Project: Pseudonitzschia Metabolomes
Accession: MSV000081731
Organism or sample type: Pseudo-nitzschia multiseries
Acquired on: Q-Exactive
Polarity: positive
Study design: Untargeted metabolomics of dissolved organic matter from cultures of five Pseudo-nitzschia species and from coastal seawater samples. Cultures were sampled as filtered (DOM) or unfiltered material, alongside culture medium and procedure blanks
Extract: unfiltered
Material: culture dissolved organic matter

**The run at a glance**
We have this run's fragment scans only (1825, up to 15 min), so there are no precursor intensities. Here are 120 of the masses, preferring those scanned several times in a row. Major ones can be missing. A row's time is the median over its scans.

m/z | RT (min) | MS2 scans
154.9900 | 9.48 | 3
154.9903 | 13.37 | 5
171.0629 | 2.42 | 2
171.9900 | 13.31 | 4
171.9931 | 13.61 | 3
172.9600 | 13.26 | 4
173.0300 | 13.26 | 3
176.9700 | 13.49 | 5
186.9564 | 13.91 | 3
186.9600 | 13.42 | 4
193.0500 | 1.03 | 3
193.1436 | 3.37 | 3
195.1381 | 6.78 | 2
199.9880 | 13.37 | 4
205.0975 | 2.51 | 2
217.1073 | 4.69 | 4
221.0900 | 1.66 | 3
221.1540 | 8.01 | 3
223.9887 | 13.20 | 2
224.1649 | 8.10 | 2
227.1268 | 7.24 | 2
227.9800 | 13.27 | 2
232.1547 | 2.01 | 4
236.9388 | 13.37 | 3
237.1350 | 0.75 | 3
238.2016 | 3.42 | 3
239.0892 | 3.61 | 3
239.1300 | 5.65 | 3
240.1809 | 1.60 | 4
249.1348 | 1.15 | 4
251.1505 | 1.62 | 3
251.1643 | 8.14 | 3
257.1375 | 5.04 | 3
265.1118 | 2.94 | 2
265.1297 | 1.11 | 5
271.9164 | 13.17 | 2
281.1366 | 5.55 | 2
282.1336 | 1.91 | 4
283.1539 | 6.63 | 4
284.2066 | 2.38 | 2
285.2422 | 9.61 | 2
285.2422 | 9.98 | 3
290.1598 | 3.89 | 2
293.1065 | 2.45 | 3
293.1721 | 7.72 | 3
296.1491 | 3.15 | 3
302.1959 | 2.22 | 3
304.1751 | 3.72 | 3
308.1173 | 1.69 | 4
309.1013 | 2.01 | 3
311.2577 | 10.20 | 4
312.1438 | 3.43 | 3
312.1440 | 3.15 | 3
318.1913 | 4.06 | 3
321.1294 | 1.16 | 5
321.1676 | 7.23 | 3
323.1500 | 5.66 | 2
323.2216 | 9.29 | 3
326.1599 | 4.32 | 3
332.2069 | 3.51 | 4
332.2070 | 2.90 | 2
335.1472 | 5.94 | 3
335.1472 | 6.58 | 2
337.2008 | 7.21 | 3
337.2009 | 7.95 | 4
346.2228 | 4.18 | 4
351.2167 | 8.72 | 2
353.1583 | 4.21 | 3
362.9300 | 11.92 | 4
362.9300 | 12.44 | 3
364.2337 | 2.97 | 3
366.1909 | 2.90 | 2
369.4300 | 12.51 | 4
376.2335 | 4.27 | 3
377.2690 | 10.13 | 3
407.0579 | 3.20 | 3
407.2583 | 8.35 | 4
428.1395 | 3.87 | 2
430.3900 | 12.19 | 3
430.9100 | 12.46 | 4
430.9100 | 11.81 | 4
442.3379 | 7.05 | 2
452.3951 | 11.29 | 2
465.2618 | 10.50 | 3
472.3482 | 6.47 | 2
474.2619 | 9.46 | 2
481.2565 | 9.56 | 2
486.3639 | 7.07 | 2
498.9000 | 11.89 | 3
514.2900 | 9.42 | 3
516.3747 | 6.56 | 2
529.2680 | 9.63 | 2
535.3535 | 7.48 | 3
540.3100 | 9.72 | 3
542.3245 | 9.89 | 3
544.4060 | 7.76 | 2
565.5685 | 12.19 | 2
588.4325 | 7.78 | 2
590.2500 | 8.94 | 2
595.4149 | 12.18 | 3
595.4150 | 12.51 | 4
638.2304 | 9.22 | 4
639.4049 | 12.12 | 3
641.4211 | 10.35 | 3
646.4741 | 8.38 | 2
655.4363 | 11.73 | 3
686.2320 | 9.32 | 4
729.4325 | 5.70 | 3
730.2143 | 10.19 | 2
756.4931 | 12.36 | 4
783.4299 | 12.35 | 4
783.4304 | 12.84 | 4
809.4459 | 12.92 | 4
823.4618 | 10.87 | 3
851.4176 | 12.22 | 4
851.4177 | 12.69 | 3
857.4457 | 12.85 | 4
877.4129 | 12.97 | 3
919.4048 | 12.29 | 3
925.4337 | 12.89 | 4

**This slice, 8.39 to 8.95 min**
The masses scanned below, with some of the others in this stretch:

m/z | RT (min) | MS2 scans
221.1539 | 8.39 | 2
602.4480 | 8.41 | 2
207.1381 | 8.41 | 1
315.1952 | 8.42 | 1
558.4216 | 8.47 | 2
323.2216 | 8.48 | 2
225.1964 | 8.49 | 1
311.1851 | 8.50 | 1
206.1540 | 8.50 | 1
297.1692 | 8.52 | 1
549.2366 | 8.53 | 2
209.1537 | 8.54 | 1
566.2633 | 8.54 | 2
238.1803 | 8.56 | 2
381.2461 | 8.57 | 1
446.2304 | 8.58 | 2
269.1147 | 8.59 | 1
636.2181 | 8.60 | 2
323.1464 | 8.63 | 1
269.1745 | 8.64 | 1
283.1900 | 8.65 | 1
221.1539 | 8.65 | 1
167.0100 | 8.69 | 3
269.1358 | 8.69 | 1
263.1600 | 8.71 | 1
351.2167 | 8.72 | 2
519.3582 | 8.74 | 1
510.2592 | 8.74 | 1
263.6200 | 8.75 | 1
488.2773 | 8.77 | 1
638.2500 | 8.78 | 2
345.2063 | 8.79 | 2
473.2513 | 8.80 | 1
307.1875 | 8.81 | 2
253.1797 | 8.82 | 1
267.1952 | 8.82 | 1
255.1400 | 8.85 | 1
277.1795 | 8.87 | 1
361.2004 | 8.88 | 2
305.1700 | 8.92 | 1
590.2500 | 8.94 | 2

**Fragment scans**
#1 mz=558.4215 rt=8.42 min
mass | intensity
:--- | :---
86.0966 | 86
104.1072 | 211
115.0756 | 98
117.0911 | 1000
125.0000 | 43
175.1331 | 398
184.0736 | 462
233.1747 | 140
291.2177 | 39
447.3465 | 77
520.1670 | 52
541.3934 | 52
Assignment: Fragments with one fitting formula: 117.0911 C6H13O2+, 115.0756 C6H11O2+, 104.1072 C5H14NO+, 86.0966 C5H12N+. Commonly read as 104.1072 (choline), though other structures fit.

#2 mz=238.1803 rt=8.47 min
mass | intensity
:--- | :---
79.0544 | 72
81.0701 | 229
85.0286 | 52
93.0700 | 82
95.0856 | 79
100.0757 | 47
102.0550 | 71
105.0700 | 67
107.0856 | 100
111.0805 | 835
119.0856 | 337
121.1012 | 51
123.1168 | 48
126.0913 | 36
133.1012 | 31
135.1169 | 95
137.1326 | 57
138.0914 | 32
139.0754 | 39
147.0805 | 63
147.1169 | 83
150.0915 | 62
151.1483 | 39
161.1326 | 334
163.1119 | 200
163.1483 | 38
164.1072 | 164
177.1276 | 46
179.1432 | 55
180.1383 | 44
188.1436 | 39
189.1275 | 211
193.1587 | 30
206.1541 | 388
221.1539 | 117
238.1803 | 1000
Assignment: The ion is C14H24NO2+.
Peak assignments:
  79.0544: C6H7+ (C8H17NO2 lost)
  81.0701: C6H9+ (C8H15NO2 lost)
  85.0286: C4H5O2+ (C10H19N lost)
  93.0700: C7H9+ (C7H15NO2 lost)
  95.0856: C7H11+ (C7H13NO2 lost)
  100.0757: C5H10NO+ (C9H14O lost)
  102.0550: C4H8NO2+ (C10H16 lost)
  105.0700: C8H9+ (C6H15NO2 lost)
  107.0856: C8H11+ (C6H13NO2 lost)
  111.0805: C7H11O+ (C7H13NO lost)
  119.0856: C9H11+ (C5H13NO2 lost)
  121.1012: C9H13+ (C5H11NO2 lost)
  123.1168: C9H15+ (C5H9NO2 lost)
  126.0913: C7H12NO+ (C7H12O lost)
  135.1169: C10H15+ (C4H9NO2 lost)
  137.1326: C10H17+ (C4H7NO2 lost)
  139.0754: C8H11O2+ (C6H13N lost)
  147.1169: C11H15+ (C3H9NO2 lost)
  150.0915: C9H12NO+ (C5H12O lost)
  151.1483: C11H19+ (C3H5NO2 lost)
  161.1326: C12H17+ (C2H7NO2 lost)
  163.1119: C11H15O+ (C3H9NO lost)
  163.1483: C12H19+ (C2H5NO2 lost)
  164.1072: C10H14NO+ (C4H10O lost)
  177.1276: C12H17O+ (C2H7NO lost)
  179.1432: C12H19O+ (C2H5NO lost)
  180.1383: C11H18NO+ (C3H6O lost)
  188.1436: C13H18N+
  189.1275: C13H17O+
  206.1541: C13H20NO+ (CH4O lost)
  221.1539: C14H21O2+ (NH3 lost)
  238.1803: C14H24NO2+ precursor

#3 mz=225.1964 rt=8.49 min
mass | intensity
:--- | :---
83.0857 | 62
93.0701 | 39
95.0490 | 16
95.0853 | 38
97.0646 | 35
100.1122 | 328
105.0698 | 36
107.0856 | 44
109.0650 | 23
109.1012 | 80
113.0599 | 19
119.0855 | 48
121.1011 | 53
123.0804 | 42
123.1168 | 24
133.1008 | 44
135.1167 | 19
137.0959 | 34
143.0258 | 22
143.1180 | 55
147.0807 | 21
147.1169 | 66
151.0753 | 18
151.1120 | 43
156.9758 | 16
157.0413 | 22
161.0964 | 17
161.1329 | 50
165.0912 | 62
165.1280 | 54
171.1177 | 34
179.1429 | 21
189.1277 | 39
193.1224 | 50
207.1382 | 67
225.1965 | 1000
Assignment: Tentatively Dicyclohexylurea, O=C(NC1CCCCC1)NC1CCCCC1 (C13H24N2O, [M+H]+).
Peak assignments:
  83.0857: C6H11+ (C7H14N2O lost)
  93.0701: C7H9+ (C6H16N2O lost)
  95.0490: C6H7O+ (C7H18N2 lost)
  95.0853: C7H11+ (C6H14N2O lost)
  97.0646: C6H9O+ (C7H16N2 lost)
  100.1122: C6H14N+ (C7H11NO lost)
  105.0698: C8H9+
  107.0856: C8H11+ (C5H14N2O lost)
  109.0650: C7H9O+ (C6H16N2 lost)
  109.1012: C8H13+ (C5H12N2O lost)
  119.0855: C9H11+
  121.1011: C9H13+ (C4H12N2O lost)
  123.0804: C8H11O+ (C5H14N2 lost)
  123.1168: C9H15+ (C4H10N2O lost)
  133.1008: C10H13+
  135.1167: C10H15+ (C3H10N2O lost)
  137.0959: C9H13O+ (C4H12N2 lost)
  143.1180: C7H15N2O+ (C6H10 lost)
  147.1169: C11H15+
  151.1120: C10H15O+ (C3H10N2 lost)
  161.1329: C12H17+
  165.1280: C11H17O+ (C2H8N2 lost)
  179.1429: C12H19O+ (CH6N2 lost)
  225.1965: C13H25N2O+ precursor
Ranked candidates for C13H24N2O [M+H]+:
  Dicyclohexylurea, O=C(NC1CCCCC1)NC1CCCCC1 (69%)
  other (31%)

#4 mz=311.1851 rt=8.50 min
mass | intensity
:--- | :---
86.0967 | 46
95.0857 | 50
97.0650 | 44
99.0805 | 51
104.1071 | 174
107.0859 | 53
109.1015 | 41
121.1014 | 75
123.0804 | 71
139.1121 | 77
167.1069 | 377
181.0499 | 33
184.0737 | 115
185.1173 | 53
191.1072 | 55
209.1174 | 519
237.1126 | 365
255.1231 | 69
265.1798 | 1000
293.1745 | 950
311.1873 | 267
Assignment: The ion is C17H27O5+.
Peak assignments:
  95.0857: C7H11+
  97.0650: C6H9O+
  99.0805: C6H11O+
  107.0859: C8H11+
  109.1015: C8H13+
  121.1014: C9H13+ (C8H14O5 lost)
  123.0804: C8H11O+ (C9H16O4 lost)
  139.1121: C9H15O+ (C8H12O4 lost)
  167.1069: C10H15O2+ (C7H12O3 lost)
  185.1173: C10H17O3+ (C7H10O2 lost)
  191.1072: C12H15O2+ (C5H12O3 lost)
  209.1174: C12H17O3+ (C5H10O2 lost)
  237.1126: C13H17O4+ (C4H10O lost)
  255.1231: C13H19O5+ (C4H8 lost)
  265.1798: C16H25O3+ (CH2O2 lost)
  293.1745: C17H25O4+ (H2O lost)
  311.1873: C17H27O5+ precursor

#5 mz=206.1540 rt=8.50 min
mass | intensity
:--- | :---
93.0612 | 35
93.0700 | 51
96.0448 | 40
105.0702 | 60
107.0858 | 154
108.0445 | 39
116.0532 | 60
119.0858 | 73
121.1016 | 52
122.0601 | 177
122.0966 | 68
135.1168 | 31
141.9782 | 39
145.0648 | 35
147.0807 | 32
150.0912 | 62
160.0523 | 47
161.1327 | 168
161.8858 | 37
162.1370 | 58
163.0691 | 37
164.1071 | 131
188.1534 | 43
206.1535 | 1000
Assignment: Ion C13H20NO+, likely [M+H]+ of C13H19NO; structure open.
Peak assignments:
  93.0700: C7H9+ (C6H11NO lost)
  96.0448: C5H6NO+ (C8H14 lost)
  105.0702: C8H9+ (C5H11NO lost)
  107.0858: C8H11+ (C5H9NO lost)
  108.0445: C6H6NO+ (C7H14 lost)
  119.0858: C9H11+ (C4H9NO lost)
  121.1016: C9H13+ (C4H7NO lost)
  122.0601: C7H8NO+ (C6H12 lost)
  122.0966: C8H12N+ (C5H8O lost)
  135.1168: C10H15+ (C3H5NO lost)
  147.0807: C10H11O+ (C3H9N lost)
  150.0912: C9H12NO+ (C4H8 lost)
  161.1327: C12H17+ (CH3NO lost)
  164.1071: C10H14NO+ (C3H6 lost)
  206.1535: C13H20NO+ precursor

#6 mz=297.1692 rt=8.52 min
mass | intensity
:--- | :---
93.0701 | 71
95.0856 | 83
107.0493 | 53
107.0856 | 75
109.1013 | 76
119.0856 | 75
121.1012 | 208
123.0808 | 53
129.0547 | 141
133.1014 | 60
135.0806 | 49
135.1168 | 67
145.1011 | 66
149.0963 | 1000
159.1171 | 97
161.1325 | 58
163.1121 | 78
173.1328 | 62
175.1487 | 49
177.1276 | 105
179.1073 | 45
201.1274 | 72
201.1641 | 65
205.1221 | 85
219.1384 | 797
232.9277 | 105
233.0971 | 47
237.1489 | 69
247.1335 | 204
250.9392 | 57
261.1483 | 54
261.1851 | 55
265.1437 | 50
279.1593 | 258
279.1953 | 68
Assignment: Tentative composition C16H25O5+.
Peak assignments:
  93.0701: C7H9+
  95.0856: C7H11+
  107.0493: C7H7O+ (C9H18O4 lost)
  107.0856: C8H11+ (C8H14O5 lost)
  109.1013: C8H13+ (C8H12O5 lost)
  119.0856: C9H11+ (C7H14O5 lost)
  121.1012: C9H13+ (C7H12O5 lost)
  123.0808: C8H11O+ (C8H14O4 lost)
  129.0547: C6H9O3+ (C10H16O2 lost)
  133.1014: C10H13+ (C6H12O5 lost)
  135.0806: C9H11O+ (C7H14O4 lost)
  135.1168: C10H15+ (C6H10O5 lost)
  145.1011: C11H13+ (C5H12O5 lost)
  149.0963: C10H13O+ (C6H12O4 lost)
  159.1171: C12H15+ (C4H10O5 lost)
  161.1325: C12H17+ (C4H8O5 lost)
  163.1121: C11H15O+ (C5H10O4 lost)
  173.1328: C13H17+ (C3H8O5 lost)
  175.1487: C13H19+ (C3H6O5 lost)
  177.1276: C12H17O+ (C4H8O4 lost)
  179.1073: C11H15O2+ (C5H10O3 lost)
  201.1274: C14H17O+
  201.1641: C15H21+ (CH4O5 lost)
  205.1221: C13H17O2+ (C3H8O3 lost)
  219.1384: C14H19O2+ (C2H6O3 lost)
  237.1489: C14H21O3+ (C2H4O2 lost)
  247.1335: C15H19O3+
  261.1483: C16H21O3+ (2 H2O lost)
  265.1437: C15H21O4+ (CH4O lost)
  279.1593: C16H23O4+ (H2O lost)

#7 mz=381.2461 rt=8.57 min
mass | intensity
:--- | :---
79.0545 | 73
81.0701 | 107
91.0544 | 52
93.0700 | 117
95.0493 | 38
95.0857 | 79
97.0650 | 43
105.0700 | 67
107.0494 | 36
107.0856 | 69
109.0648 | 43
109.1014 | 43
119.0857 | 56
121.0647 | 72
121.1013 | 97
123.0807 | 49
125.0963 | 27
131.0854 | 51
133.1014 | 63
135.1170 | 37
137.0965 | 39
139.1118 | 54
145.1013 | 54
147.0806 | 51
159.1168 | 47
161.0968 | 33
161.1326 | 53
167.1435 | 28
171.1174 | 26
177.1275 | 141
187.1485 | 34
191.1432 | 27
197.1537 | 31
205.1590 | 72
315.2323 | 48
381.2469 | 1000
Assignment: Tentative formulas, best first: C22H37O3S+ 0.56. Assuming C22H37O3S+: assigned product ions: 315.2323 C21H31O2+, 205.1590 C14H21O+, 197.1537 C12H21O2+, 191.1432 C13H19O+, 187.1485 C14H19+, 177.1275 C12H17O+, 171.1174 C13H15+, 167.1435 C11H19O+, 161.1326 C12H17+, 161.0968 C11H13O+, 159.1168 C12H15+, 147.0806 C10H11O+, 145.1013 C11H13+, 139.1118 C9H15O+, 137.0965 C9H13O+, 135.1170 C10H15+, 133.1014 C10H13+, 131.0854 C10H11+, 125.0963 C8H13O+, 123.0807 C8H11O+, 121.1013 C9H13+, 121.0647 C8H9O+, 119.0857 C9H11+, 109.1014 C8H13+, 109.0648 C7H9O+, 107.0856 C8H11+, 107.0494 C7H7O+, 105.0700 C8H9+, 97.0650 C6H9O+, 95.0857 C7H11+, 95.0493 C6H7O+, 93.0700 C7H9+, 91.0544 C7H7+, 81.0701 C6H9+, 79.0545 C6H7+.

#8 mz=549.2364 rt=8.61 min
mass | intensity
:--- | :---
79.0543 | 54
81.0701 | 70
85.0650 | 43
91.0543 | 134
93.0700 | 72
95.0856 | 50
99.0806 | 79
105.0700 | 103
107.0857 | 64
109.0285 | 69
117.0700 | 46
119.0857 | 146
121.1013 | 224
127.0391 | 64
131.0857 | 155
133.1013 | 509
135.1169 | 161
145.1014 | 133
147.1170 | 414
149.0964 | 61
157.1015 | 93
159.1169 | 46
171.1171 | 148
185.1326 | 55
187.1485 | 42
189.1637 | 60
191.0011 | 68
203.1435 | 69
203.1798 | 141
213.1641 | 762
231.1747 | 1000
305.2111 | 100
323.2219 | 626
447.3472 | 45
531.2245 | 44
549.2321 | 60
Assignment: Tentatively the lipid SQMG 16:4 (C25H40O11S, [M+H]+).
Peak assignments:
  79.0543: C6H7+
  81.0701: C6H9+
  85.0650: C5H9O+
  91.0543: C7H7+
  93.0700: C7H9+
  95.0856: C7H11+
  99.0806: C6H11O+
  105.0700: C8H9+
  107.0857: C8H11+
  109.0285: C6H5O2+
  117.0700: C9H9+
  119.0857: C9H11+
  121.1013: C9H13+
  127.0391: C6H7O3+
  131.0857: C10H11+
  133.1013: C10H13+
  135.1169: C10H15+
  145.1014: C11H13+
  147.1170: C11H15+
  149.0964: C10H13O+
  157.1015: C12H13+
  159.1169: C12H15+
  171.1171: C13H15+
  185.1326: C14H17+
  187.1485: C14H19+
  189.1637: C14H21+
  191.0011: C6H7O5S+
  203.1435: C14H19O+
  203.1798: C15H23+
  213.1641: C16H21+
  231.1747: C16H23O+
  305.2111: C19H29O3+
  323.2219: C19H31O4+
  531.2245: C25H39O10S+ (H2O lost)
  549.2321: C25H41O11S+ precursor

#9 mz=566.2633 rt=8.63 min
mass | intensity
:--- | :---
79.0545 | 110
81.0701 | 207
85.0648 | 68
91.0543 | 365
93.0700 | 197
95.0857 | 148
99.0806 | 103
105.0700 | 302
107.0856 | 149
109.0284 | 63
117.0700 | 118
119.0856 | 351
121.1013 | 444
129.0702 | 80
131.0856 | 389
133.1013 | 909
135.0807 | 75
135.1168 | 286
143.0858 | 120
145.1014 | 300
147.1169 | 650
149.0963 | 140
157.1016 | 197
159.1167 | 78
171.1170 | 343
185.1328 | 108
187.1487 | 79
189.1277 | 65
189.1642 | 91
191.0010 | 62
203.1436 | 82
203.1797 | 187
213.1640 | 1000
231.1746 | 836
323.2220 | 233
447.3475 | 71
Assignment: Elutes with scan 8, and the two masses fit one molecule, C25H40O11S, as [M+H]+ there and [M+NH4]+ here. Tentatively the lipid SQMG 16:4 (C25H40O11S, [M+NH4]+).
Peak assignments:
  79.0545: C6H7+
  81.0701: C6H9+
  85.0648: C5H9O+
  91.0543: C7H7+
  93.0700: C7H9+
  95.0857: C7H11+
  99.0806: C6H11O+
  105.0700: C8H9+
  107.0856: C8H11+
  109.0284: C6H5O2+
  117.0700: C9H9+
  119.0856: C9H11+
  121.1013: C9H13+
  129.0702: C10H9+
  131.0856: C10H11+
  133.1013: C10H13+
  135.0807: C9H11O+
  135.1168: C10H15+
  143.0858: C11H11+
  145.1014: C11H13+
  147.1169: C11H15+
  149.0963: C10H13O+
  157.1016: C12H13+
  159.1167: C12H15+
  171.1170: C13H15+
  185.1328: C14H17+
  187.1487: C14H19+
  189.1277: C13H17O+
  189.1642: C14H21+
  191.0010: C6H7O5S+
  203.1436: C14H19O+
  203.1797: C15H23+
  213.1640: C16H21+
  231.1746: C16H23O+
  323.2220: C19H31O4+

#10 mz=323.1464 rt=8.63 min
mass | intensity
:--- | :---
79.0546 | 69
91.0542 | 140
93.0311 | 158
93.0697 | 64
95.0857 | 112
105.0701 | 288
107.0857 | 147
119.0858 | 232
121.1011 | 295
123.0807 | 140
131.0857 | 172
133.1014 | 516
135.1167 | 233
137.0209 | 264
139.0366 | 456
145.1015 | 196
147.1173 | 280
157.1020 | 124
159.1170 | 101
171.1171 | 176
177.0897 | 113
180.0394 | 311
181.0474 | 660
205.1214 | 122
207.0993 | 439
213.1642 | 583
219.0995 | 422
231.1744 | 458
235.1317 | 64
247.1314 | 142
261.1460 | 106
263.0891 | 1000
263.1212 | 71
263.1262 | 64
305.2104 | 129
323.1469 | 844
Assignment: Ion C15H24NaO6+, likely [M+Na]+ of C15H24O6; structure open.
Peak assignments:
  79.0546: C6H7+
  91.0542: C7H7+
  93.0311: C4H6NaO+
  93.0697: C7H9+
  95.0857: C7H11+
  105.0701: C8H9+
  107.0857: C8H11+
  119.0858: C9H11+
  121.1011: C9H13+
  123.0807: C8H11O+
  131.0857: C10H11+
  133.1014: C10H13+ (C5H11NaO6 lost)
  135.1167: C10H15+ (C5H9NaO6 lost)
  137.0209: C5H6NaO3+ (C10H18O3 lost)
  139.0366: C5H8NaO3+ (C10H16O3 lost)
  145.1015: C11H13+
  147.1173: C11H15+ (C4H9NaO6 lost)
  157.1020: C12H13+
  159.1170: C12H15+
  171.1171: C13H15+
  177.0897: C9H14NaO2+ (C6H10O4 lost)
  181.0474: C7H10NaO4+ (C8H14O2 lost)
  207.0993: C10H16NaO3+ (C5H8O3 lost)
  219.0995: C11H16NaO3+ (C4H8O3 lost)
  235.1317: C12H20NaO3+ (C3H4O3 lost)
  247.1314: C13H20NaO3+ (C2H4O3 lost)
  261.1460: C14H22NaO3+ (CH2O3 lost)
  263.0891: C12H16NaO5+ (C3H8O lost)
  263.1262: C13H20NaO4+ (C2H4O2 lost)
  323.1469: C15H24NaO6+ precursor

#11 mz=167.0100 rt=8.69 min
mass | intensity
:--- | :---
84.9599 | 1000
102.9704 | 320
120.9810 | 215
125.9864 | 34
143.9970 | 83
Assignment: Likely calcium adduct ion: CaC3H8N2O2Na+.

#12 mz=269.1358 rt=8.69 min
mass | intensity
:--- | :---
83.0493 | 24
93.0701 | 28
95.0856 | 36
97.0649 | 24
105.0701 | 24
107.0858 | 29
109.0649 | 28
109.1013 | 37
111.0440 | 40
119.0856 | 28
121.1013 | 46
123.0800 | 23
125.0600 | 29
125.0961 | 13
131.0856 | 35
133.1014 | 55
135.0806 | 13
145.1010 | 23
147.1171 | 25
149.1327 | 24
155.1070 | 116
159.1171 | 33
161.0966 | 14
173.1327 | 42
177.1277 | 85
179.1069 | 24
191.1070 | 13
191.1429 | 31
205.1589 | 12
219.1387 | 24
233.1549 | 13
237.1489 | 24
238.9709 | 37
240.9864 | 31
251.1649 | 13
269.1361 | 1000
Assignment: Fragments with one fitting formula: 159.1171 C12H15+, 155.1070 C9H15O2+, 145.1010 C11H13+, 133.1014 C10H13+, 131.0856 C10H11+, 125.0961 C8H13O+, 119.0856 C9H11+, 109.1013 C8H13+, 107.0858 C8H11+, 105.0701 C8H9+, 97.0649 C6H9O+, 95.0856 C7H11+, 93.0701 C7H9+, 83.0493 C5H7O+.

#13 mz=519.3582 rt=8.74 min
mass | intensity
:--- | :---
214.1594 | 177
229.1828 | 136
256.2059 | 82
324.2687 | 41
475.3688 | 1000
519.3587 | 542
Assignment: Ion C33H47N2O3+, likely [M+H]+ of C33H46N2O3; structure open.
Peak assignments:
  214.1594: C15H20N+
  229.1828: C16H23N+•
  256.2059: C18H26N+
  324.2687: C23H34N+ (C10H13NO3 lost)
  475.3688: C32H47N2O+ (CO2 lost)
  519.3587: C33H47N2O3+ precursor

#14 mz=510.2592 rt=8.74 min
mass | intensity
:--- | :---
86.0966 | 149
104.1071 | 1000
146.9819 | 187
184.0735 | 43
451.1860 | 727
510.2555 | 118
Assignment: Probably LPC 16:4, C24H42NO7P, as [M+Na]+.
Peak assignments:
  86.0966: C5H12N+
  104.1071: C5H14NO+
  146.9819: C2H5NaO4P+
  451.1860: C21H33NaO7P+ (C3H9N lost)
  510.2555: C24H42NNaO7P+ precursor

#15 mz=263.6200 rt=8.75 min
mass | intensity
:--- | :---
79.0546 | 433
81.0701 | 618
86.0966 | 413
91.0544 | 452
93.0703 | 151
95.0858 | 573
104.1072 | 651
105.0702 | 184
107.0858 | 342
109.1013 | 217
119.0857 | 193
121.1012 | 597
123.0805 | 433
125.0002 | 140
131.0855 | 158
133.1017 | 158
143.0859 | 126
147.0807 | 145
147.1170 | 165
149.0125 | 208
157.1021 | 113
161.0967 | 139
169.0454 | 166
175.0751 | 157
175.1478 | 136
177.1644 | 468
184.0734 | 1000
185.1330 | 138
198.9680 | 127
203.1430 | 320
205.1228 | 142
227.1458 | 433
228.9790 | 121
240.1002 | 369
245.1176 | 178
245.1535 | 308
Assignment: Unknown.

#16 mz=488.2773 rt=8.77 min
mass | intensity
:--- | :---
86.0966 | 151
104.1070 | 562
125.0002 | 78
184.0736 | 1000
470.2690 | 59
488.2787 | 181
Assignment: Elutes with scan 14, and the two masses fit one molecule, C24H42NO7P, as [M+Na]+ there and [M+H]+ here. LPC 16:4, C24H42NO7P, [M+H]+; lysophosphatidylcholine by its class-specific fragments. The chain is known only by its carbons and double bonds.
Peak assignments:
  86.0966: C5H12N+
  104.1070: C5H14NO+
  125.0002: C2H6O4P+
  184.0736: C5H15NO4P+
  470.2690: C24H41NO6P+ (H2O lost)
  488.2787: C24H43NO7P+ precursor

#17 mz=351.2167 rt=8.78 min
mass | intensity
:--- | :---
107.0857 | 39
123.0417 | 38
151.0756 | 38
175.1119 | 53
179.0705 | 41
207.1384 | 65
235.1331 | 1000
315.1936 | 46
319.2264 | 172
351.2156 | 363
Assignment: The ion is C20H31O5+.
Peak assignments:
  175.1119: C12H15O+ (C8H16O4 lost)
  179.0705: C10H11O3+ (C10H20O2 lost)
  207.1384: C13H19O2+ (C7H12O3 lost)
  235.1331: C14H19O3+ (C6H12O2 lost)
  351.2156: C20H31O5+ precursor

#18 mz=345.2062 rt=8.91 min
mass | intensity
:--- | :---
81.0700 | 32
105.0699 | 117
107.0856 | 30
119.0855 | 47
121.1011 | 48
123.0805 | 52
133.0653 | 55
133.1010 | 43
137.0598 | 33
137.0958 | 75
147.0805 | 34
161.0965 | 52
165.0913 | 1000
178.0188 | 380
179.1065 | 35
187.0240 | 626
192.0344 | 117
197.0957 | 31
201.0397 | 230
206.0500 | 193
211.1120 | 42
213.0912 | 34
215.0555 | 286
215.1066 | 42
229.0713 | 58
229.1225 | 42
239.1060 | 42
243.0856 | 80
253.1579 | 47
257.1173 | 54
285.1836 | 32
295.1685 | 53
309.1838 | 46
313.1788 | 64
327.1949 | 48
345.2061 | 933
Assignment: The ion is C21H29O4+.

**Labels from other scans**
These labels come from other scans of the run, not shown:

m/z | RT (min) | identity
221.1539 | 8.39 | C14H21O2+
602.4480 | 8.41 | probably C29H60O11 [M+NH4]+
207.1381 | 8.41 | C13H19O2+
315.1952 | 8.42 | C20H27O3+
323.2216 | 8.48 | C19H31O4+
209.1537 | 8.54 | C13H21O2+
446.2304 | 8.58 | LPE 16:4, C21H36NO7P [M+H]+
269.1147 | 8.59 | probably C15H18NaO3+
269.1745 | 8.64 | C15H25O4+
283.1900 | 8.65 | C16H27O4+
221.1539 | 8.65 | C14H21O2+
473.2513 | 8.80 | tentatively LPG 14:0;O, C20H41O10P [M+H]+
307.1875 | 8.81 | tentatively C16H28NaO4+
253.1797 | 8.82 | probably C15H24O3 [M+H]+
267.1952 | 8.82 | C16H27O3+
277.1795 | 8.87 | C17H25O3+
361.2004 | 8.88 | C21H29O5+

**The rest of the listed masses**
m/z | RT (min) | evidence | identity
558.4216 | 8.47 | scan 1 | not assigned
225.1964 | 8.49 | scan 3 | tentatively Dicyclohexylurea, C13H24N2O [M+H]+, usually a lab contaminant
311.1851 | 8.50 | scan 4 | C17H27O5+
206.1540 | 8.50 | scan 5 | probably C13H19NO [M+H]+
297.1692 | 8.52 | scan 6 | tentatively C16H25O5+
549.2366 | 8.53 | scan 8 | tentatively SQMG 16:4, C25H40O11S [M+H]+
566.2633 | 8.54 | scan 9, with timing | probably [M+NH4]+ of the molecule that gives 549.2366 (tentatively SQMG 16:4)
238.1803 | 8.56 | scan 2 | C14H24NO2+
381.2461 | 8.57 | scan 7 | not assigned
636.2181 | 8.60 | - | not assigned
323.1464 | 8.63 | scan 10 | probably C15H24O6 [M+Na]+
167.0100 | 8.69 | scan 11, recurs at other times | probably a calcium adduct ion (perhaps background, or a peak's tail)
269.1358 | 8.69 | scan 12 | not assigned
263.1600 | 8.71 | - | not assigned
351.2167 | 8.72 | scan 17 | C20H31O5+
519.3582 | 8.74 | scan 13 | probably C33H46N2O3 [M+H]+
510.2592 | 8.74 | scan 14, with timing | probably [M+Na]+ of the molecule that gives 488.2773 (LPC 16:4)
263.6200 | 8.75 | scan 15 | not assigned
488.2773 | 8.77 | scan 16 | LPC 16:4, C24H42NO7P [M+H]+
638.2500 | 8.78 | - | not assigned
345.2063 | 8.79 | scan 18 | probably C21H29O4+
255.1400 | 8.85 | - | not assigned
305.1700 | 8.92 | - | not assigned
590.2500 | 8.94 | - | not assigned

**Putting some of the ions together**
- At 8.53 min, 2 masses probably come from one molecule, tentatively SQMG 16:4 (C25H40O11S): 549.2366 [M+H]+ and 566.2633 [M+NH4]+.
- At 8.77 min, 2 masses probably come from one molecule, LPC 16:4 (C24H42NO7P): 488.2773 [M+H]+ and 510.2592 [M+Na]+.